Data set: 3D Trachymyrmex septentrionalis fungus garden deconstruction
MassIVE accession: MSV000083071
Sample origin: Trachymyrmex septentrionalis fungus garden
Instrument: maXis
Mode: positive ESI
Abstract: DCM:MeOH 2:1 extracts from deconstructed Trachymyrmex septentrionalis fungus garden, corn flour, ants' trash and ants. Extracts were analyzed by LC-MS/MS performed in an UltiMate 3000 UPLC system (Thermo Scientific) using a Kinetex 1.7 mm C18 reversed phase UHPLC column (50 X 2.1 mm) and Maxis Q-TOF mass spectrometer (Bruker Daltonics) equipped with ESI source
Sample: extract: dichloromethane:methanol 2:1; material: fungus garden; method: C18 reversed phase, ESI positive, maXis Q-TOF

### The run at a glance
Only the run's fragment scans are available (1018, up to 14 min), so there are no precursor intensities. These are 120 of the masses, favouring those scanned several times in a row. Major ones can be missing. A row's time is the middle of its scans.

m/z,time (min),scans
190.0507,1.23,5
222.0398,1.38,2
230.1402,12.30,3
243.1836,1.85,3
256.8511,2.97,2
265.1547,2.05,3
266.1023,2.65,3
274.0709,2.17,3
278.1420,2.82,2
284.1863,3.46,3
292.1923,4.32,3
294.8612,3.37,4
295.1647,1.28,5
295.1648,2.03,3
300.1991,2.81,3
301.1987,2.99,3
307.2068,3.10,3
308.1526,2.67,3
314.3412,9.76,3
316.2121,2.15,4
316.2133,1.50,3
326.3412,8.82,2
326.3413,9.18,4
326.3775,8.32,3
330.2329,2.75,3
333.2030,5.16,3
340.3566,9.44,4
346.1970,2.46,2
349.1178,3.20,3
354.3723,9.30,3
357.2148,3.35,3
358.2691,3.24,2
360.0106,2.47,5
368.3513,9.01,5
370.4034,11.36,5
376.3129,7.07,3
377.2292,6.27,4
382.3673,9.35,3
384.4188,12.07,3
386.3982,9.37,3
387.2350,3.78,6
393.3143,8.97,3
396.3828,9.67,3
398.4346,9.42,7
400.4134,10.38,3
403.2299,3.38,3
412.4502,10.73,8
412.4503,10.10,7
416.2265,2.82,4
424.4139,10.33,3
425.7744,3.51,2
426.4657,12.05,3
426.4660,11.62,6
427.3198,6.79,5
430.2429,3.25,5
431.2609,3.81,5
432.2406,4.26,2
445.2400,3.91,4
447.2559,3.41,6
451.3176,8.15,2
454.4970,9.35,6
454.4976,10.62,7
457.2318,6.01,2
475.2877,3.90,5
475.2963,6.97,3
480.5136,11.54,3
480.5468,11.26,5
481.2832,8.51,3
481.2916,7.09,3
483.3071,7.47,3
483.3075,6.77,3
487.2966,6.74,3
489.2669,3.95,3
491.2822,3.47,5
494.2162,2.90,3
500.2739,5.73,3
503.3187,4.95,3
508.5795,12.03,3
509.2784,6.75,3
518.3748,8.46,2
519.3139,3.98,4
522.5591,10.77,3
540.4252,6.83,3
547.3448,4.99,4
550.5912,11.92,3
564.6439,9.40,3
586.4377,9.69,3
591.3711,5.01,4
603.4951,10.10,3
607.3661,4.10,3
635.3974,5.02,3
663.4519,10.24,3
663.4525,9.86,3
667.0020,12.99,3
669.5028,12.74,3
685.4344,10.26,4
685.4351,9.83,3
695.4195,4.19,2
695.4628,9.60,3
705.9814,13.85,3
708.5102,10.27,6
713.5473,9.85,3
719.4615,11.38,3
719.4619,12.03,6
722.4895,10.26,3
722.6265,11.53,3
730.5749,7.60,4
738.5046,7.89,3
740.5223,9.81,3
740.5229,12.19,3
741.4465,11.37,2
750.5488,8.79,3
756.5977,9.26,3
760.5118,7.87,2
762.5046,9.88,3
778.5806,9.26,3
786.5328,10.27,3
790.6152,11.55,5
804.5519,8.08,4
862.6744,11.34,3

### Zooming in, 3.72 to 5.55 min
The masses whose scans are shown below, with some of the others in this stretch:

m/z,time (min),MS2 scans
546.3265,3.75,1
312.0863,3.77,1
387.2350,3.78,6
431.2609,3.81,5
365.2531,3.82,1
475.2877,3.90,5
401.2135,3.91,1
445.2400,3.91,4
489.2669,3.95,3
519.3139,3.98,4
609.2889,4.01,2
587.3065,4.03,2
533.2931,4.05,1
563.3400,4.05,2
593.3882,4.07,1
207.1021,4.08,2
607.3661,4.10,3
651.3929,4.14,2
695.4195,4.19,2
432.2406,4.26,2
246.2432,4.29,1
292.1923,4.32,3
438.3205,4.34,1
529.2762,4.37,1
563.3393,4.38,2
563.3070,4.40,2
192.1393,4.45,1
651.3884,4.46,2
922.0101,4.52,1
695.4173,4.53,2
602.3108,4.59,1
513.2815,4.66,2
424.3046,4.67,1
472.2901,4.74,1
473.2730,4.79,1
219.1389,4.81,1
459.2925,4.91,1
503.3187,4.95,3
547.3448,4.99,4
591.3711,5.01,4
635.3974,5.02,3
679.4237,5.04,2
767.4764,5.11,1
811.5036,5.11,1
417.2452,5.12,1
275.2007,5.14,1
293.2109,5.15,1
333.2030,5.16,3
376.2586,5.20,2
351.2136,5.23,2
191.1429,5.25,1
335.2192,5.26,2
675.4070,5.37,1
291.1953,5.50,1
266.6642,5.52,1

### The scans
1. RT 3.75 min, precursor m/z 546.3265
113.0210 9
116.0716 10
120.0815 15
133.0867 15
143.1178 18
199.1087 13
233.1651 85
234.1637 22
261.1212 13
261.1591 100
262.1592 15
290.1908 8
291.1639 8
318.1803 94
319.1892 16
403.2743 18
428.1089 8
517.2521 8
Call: C28H44N5O6+; most likely C28H43N5O6 as [M+H]+. No structure assigned. Confidence 0.94. Likely class: Polypeptides.
Peaks: 319.1892 C14H27N2O6+; 290.1908 C21H24N+; 262.1592 C19H20N+; 261.1212 C9H17N4O5+; 234.1637 C15H22O2+•; 233.1651 C14H21N2O+; 199.1087 C9H15N2O3+; 143.1178 C7H15N2O+; 120.0815 C8H10N+; 116.0716 C5H10NO2+

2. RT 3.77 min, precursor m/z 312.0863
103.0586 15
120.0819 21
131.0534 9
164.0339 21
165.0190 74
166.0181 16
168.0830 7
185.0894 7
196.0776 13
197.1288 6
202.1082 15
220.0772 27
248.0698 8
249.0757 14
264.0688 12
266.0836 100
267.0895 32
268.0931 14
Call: C17H14NO5+; most likely C17H13NO5 as [M+H]+. No structure assigned. Confidence 0.90.
Peaks: 266.0836 C16H12NO3+; 248.0698 C16H10NO2+; 220.0772 C15H10NO+; 196.0776 C13H10NO+; 165.0190 C8H5O4+; 164.0339 C8H6NO3+

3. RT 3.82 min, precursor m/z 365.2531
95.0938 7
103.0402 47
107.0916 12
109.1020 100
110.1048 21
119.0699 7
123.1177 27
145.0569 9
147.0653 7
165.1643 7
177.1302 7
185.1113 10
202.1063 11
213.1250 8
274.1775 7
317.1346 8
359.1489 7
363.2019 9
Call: C18H37O7+; most likely C18H36O7 as [M+H]+. No structure assigned. This ion alone may not settle the call. Confidence 0.93.
Peaks: 165.1643 C12H21+; 147.0653 C6H11O4+; 123.1177 C9H15+; 119.0699 C5H11O3+; 109.1020 C8H13+; 103.0402 C4H7O3+

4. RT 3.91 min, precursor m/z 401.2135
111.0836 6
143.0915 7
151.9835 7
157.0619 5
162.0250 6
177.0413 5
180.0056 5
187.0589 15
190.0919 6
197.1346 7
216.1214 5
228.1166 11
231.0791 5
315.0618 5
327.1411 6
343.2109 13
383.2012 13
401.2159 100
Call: Unassigned.

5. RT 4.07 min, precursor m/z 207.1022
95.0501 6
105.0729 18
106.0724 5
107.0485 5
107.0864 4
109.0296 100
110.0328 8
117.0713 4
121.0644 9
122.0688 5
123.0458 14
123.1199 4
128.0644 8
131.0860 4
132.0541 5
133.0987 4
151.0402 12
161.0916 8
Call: Ion formula C12H15O3+; adduct and structure open. Confidence 0.99.
Peaks: 151.0402 C8H7O3+; 131.0860 C10H11+; 121.0644 C8H9O+; 117.0713 C9H9+; 109.0296 C6H5O2+; 107.0864 C8H11+; 107.0485 C7H7O+; 95.0501 C6H7O+

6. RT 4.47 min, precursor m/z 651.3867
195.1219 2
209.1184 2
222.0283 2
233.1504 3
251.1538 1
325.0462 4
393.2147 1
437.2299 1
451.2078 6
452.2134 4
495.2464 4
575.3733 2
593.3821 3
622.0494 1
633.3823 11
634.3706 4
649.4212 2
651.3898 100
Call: Ion formula probably C37H56NaO8+. Confidence 0.58.
Peaks: 651.3898 C37H56NaO8+ precursor; 633.3823 C37H54NaO7+; 451.2078 C25H32NaO6+; 437.2299 C25H34NaO5+; 222.0283 C12H7NaO3+•; 209.1184 C12H17O3+

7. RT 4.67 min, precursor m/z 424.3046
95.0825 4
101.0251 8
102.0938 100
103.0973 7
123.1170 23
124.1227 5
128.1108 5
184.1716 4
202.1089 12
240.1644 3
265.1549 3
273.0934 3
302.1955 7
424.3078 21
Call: Ion formula probably C24H42NO5+. Much of the strong signal is not assigned to this ion.

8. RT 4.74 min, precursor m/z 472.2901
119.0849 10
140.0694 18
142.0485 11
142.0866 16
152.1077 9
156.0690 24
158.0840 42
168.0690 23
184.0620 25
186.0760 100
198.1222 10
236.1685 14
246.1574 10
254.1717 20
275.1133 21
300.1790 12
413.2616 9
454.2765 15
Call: Ion formula probably C24H42NO8+. This scan alone may not settle the call.

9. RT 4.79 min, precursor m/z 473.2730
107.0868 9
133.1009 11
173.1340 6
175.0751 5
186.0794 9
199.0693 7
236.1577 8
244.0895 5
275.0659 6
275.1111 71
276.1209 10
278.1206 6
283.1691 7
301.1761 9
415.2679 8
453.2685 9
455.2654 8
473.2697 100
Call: Neutral losses: H2O to 455.2654, HF to 453.2685. Fragments with one fitting formula: 173.1340 C13H17+, 107.0868 C8H11+.

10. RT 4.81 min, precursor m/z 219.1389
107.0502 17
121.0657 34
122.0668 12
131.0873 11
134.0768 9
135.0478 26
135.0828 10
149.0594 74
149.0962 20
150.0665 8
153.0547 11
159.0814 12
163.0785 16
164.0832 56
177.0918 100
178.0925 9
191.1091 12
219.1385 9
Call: Ion formula C14H19O2+; adduct and structure open. Confidence 0.98.
Structure candidates, most likely first: 2,2,7,7-tetramethyl-3,6-dihydrofuro[3,2-g][1]benzofuran, CC1(C)Cc2ccc3c(c2O1)OC(C)(C)C3 as [M+H]+ (0.23); 2,2-dimethyl-7-(2-methylprop-2-enoxy)-3H-1-benzofuran, C=C(C)COc1cccc2c1OC(C)(C)C2 as [M+H]+ (0.05); CC(C)(O)COc1cccc2c1OC(C)(C)C2 as [M+H-H2O]+ (0.04); 3,7-dimethyl-2,3,4,7,8,9-hexahydropyrano[2,3-g]chromene, CC1COc2cc3c(cc2C1)OC(C)CC3 as [M+H]+ (0.03); not listed (0.65)
Peaks: 219.1385 C14H19O2+ precursor; 177.0918 C11H13O2+; 164.0832 C10H12O2+•; 159.0814 C11H11O+; 149.0962 C10H13O+; 149.0594 C9H9O2+; 121.0657 C8H9O+; 107.0502 C7H7O+

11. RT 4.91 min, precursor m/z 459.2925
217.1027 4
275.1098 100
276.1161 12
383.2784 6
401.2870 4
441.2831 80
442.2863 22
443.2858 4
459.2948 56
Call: C22H44NaO8+; most likely C22H44O8 as [M+Na]+. No structure assigned. Confidence 0.84.
Peaks: 459.2948 C22H44NaO8+ precursor; 441.2831 C22H42NaO7+; 401.2870 C20H42NaO6+; 275.1098 C10H20NaO7+

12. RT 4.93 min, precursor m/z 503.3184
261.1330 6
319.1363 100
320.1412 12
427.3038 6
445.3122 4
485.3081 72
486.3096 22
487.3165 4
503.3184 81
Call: C24H48NaO9+; most likely C24H48O9 as [M+Na]+. No structure assigned. Confidence 0.83.
Peaks: 503.3184 C24H48NaO9+ precursor; 485.3081 C24H46NaO8+; 445.3122 C22H46NaO7+; 427.3038 C22H44NaO6+; 319.1363 C12H24NaO8+

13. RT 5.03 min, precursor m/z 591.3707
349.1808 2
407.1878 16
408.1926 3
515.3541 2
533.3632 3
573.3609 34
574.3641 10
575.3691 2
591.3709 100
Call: Candidate ion formulas, none certain: C37H51O6+ 0.57. If C37H51O6+: fragments: 573.3609 C37H49O5+, 533.3632 C35H49O4+, 515.3541 C35H47O3+, 407.1878 C25H27O5+, 349.1808 C23H25O3+. Neutral losses: H2O to 573.3609.

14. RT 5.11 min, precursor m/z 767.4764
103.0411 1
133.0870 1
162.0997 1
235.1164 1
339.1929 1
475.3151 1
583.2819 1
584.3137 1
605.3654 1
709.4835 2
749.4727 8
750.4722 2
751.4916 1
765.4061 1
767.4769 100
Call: Neutral losses: H2O to 749.4727. Fragments with one fitting formula: 133.0870 C6H13O3+.

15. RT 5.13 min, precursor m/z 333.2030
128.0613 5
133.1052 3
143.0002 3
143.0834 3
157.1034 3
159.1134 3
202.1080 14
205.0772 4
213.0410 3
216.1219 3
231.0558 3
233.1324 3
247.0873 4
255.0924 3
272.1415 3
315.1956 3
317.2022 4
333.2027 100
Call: Ion formula C18H30NaO4+; adduct and structure open. This ion alone may not settle the call.

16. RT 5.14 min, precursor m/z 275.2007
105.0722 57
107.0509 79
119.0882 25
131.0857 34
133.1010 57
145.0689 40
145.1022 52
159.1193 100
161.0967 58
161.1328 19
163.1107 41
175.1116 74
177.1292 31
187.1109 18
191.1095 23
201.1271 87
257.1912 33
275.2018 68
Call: Ion formula C18H27O2+; adduct and structure open.

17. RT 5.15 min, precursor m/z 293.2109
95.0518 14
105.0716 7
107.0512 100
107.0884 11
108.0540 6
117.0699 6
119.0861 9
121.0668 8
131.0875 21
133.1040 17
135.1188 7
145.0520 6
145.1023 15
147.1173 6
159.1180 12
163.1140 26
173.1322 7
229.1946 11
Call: Ion formula C18H29O3+; adduct and structure open. This scan alone may not settle the call. Much of the strong signal is not assigned to this ion.

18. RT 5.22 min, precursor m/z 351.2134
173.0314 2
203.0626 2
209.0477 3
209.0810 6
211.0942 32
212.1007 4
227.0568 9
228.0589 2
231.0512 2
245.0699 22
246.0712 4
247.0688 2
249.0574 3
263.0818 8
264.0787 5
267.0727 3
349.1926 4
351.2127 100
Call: A weak lead: FA 18:2;O3, C18H32O5, [M+Na]+.

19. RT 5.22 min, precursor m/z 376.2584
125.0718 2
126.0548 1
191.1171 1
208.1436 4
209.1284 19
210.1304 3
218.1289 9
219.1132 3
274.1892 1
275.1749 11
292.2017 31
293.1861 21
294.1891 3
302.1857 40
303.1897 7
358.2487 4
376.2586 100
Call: Likely CC(C)(C)C(=O)Nc1cc(NC(=O)C(C)(C)C)cc(NC(=O)C(C)(C)C)c1 (C21H33N3O3, [M+H]+). Confidence 0.71. Likely class: Benzene and substituted derivatives.
Structure candidates for C21H33N3O3 [M+H]+, most likely first: CC(C)(C)C(=O)Nc1cc(NC(=O)C(C)(C)C)cc(NC(=O)C(C)(C)C)c1 (0.71); not listed (0.29)
Peaks: 376.2586 C21H34N3O3+ precursor; 358.2487 C21H32N3O2+; 302.1857 C17H24N3O2+; 293.1861 C16H25N2O3+; 292.2017 C16H26N3O2+ (piece *Nc1cc(NC(=O)C(C)(C)C)cc(NC(=O)C(C)(C)C)c1); 275.1749 C16H23N2O2+ (piece *c1cc(NC(=O)C(C)(C)C)cc(NC(=O)C(C)(C)C)c1); 219.1132 C12H15N2O2+; 218.1289 C12H16N3O+; 209.1284 C11H17N2O2+; 125.0718 C6H9N2O+

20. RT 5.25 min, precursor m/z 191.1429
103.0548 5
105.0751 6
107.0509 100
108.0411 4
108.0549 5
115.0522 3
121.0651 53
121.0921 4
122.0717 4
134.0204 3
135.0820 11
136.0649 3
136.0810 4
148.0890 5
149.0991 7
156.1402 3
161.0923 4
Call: Ion formula probably C13H19O+. This ion alone may not settle the call. Much of the strong signal is not assigned to this ion.

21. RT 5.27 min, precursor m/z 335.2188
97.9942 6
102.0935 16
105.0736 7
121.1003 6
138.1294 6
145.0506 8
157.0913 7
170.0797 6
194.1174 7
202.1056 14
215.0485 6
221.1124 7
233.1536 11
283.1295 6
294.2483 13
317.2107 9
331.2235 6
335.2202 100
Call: Ion formula probably C18H32NaO4+. This scan alone may not settle the call.

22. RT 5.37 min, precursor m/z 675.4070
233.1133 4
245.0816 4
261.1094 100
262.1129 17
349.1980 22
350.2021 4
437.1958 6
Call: Ion formula probably C36H60NaO10+. Confidence 0.87.
Peaks: 261.1094 C13H18NaO4+; 245.0816 C14H13O4+

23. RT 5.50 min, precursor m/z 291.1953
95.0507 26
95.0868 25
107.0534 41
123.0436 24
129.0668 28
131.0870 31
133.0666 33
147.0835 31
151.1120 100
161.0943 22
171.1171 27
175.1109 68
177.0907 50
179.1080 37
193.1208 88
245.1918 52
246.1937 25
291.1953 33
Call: Ion formula C18H27O3+; adduct and structure open. This scan alone may not settle the call.

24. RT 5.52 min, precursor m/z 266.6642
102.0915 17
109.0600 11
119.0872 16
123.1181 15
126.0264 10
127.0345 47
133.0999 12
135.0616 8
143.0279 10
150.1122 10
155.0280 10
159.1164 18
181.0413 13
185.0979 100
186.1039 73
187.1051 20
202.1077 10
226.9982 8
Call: No confident match or formula.

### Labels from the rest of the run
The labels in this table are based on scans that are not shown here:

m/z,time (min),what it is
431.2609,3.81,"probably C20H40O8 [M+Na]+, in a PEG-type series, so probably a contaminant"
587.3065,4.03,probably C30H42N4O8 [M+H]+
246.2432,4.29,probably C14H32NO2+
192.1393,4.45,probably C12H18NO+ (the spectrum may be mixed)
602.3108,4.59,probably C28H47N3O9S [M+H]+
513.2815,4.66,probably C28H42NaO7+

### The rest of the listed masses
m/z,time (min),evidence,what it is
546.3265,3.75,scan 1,probably C28H43N5O6 [M+H]+
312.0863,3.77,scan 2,probably C17H13NO5 [M+H]+
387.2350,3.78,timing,probably [M+Na]+ of the molecule that gives 365.2531 (C18H36O7)
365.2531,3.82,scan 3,probably C18H36O7 [M+H]+
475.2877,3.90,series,"likely an ethoxylated polymer, one of a series with steps of C2H4O"
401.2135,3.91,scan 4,not assigned
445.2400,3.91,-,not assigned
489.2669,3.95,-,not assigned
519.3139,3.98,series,"likely an ethoxylated polymer, one of a series with steps of C2H4O"
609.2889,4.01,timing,probably [M+Na]+ of the molecule that gives 587.3065 (C30H42N4O8)
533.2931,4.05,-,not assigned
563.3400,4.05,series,"likely an ethoxylated polymer, one of a series with steps of C2H4O"
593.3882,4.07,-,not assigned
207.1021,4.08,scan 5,C12H15O3+
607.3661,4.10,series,"likely an ethoxylated polymer, one of a series with steps of C2H4O"
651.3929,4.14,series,"likely an ethoxylated polymer, one of a series with steps of C2H4O"
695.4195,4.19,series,"likely an ethoxylated polymer, one of a series with steps of C2H4O"
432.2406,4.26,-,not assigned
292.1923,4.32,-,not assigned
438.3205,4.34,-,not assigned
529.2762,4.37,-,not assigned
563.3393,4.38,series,"likely an ethoxylated polymer, one of a series with steps of C2H4O"
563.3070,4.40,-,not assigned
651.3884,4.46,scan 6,"tentatively C37H56NaO8+, in a PEG-type series, so probably a contaminant"
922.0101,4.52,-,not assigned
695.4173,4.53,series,"likely an ethoxylated polymer, one of a series with steps of C2H4O"
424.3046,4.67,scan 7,tentatively C24H42NO5+ (the spectrum may be mixed)
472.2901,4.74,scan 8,tentatively C24H42NO8+
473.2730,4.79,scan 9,not assigned
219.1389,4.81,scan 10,C14H19O2+
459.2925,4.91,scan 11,"probably C22H44O8 [M+Na]+, in a PEG-type series, so probably a contaminant"
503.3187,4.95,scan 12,"probably C24H48O9 [M+Na]+, in a PEG-type series, so probably a contaminant"
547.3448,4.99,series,"likely an ethoxylated polymer, one of a series with steps of C2H4O"
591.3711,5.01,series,"likely an ethoxylated polymer, one of a series with steps of C2H4O"
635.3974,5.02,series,"likely an ethoxylated polymer, one of a series with steps of C2H4O"
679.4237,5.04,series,"likely an ethoxylated polymer, one of a series with steps of C2H4O"
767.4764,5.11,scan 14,not assigned
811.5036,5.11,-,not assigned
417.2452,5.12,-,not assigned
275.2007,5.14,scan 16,probably C18H27O2+
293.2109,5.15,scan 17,probably C18H29O3+ (the spectrum may be mixed)
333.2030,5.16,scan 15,probably C18H30NaO4+
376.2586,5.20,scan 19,"likely CC(C)(C)C(=O)Nc1cc(NC(=O)C(C)(C)C)cc(NC(=O)C(C)(C)C)c1, C21H33N3O3 [M+H]+, usually a lab contaminant"
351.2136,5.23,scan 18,"tentatively FA 18:2;O3, C18H32O5 [M+Na]+"
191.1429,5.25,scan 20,tentatively C13H19O+ (the spectrum may be mixed)
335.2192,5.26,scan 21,tentatively C18H32NaO4+
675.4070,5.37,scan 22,tentatively C36H60NaO10+
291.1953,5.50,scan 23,probably C18H27O3+
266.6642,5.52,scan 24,not assigned

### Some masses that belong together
- At 3.82 min, 2 masses probably come from one molecule, C18H36O7: 365.2531 [M+H]+ and 387.2350 [M+Na]+.
- At 4.03 min, 2 masses probably come from one molecule, C30H42N4O8: 587.3065 [M+H]+ and 609.2889 [M+Na]+.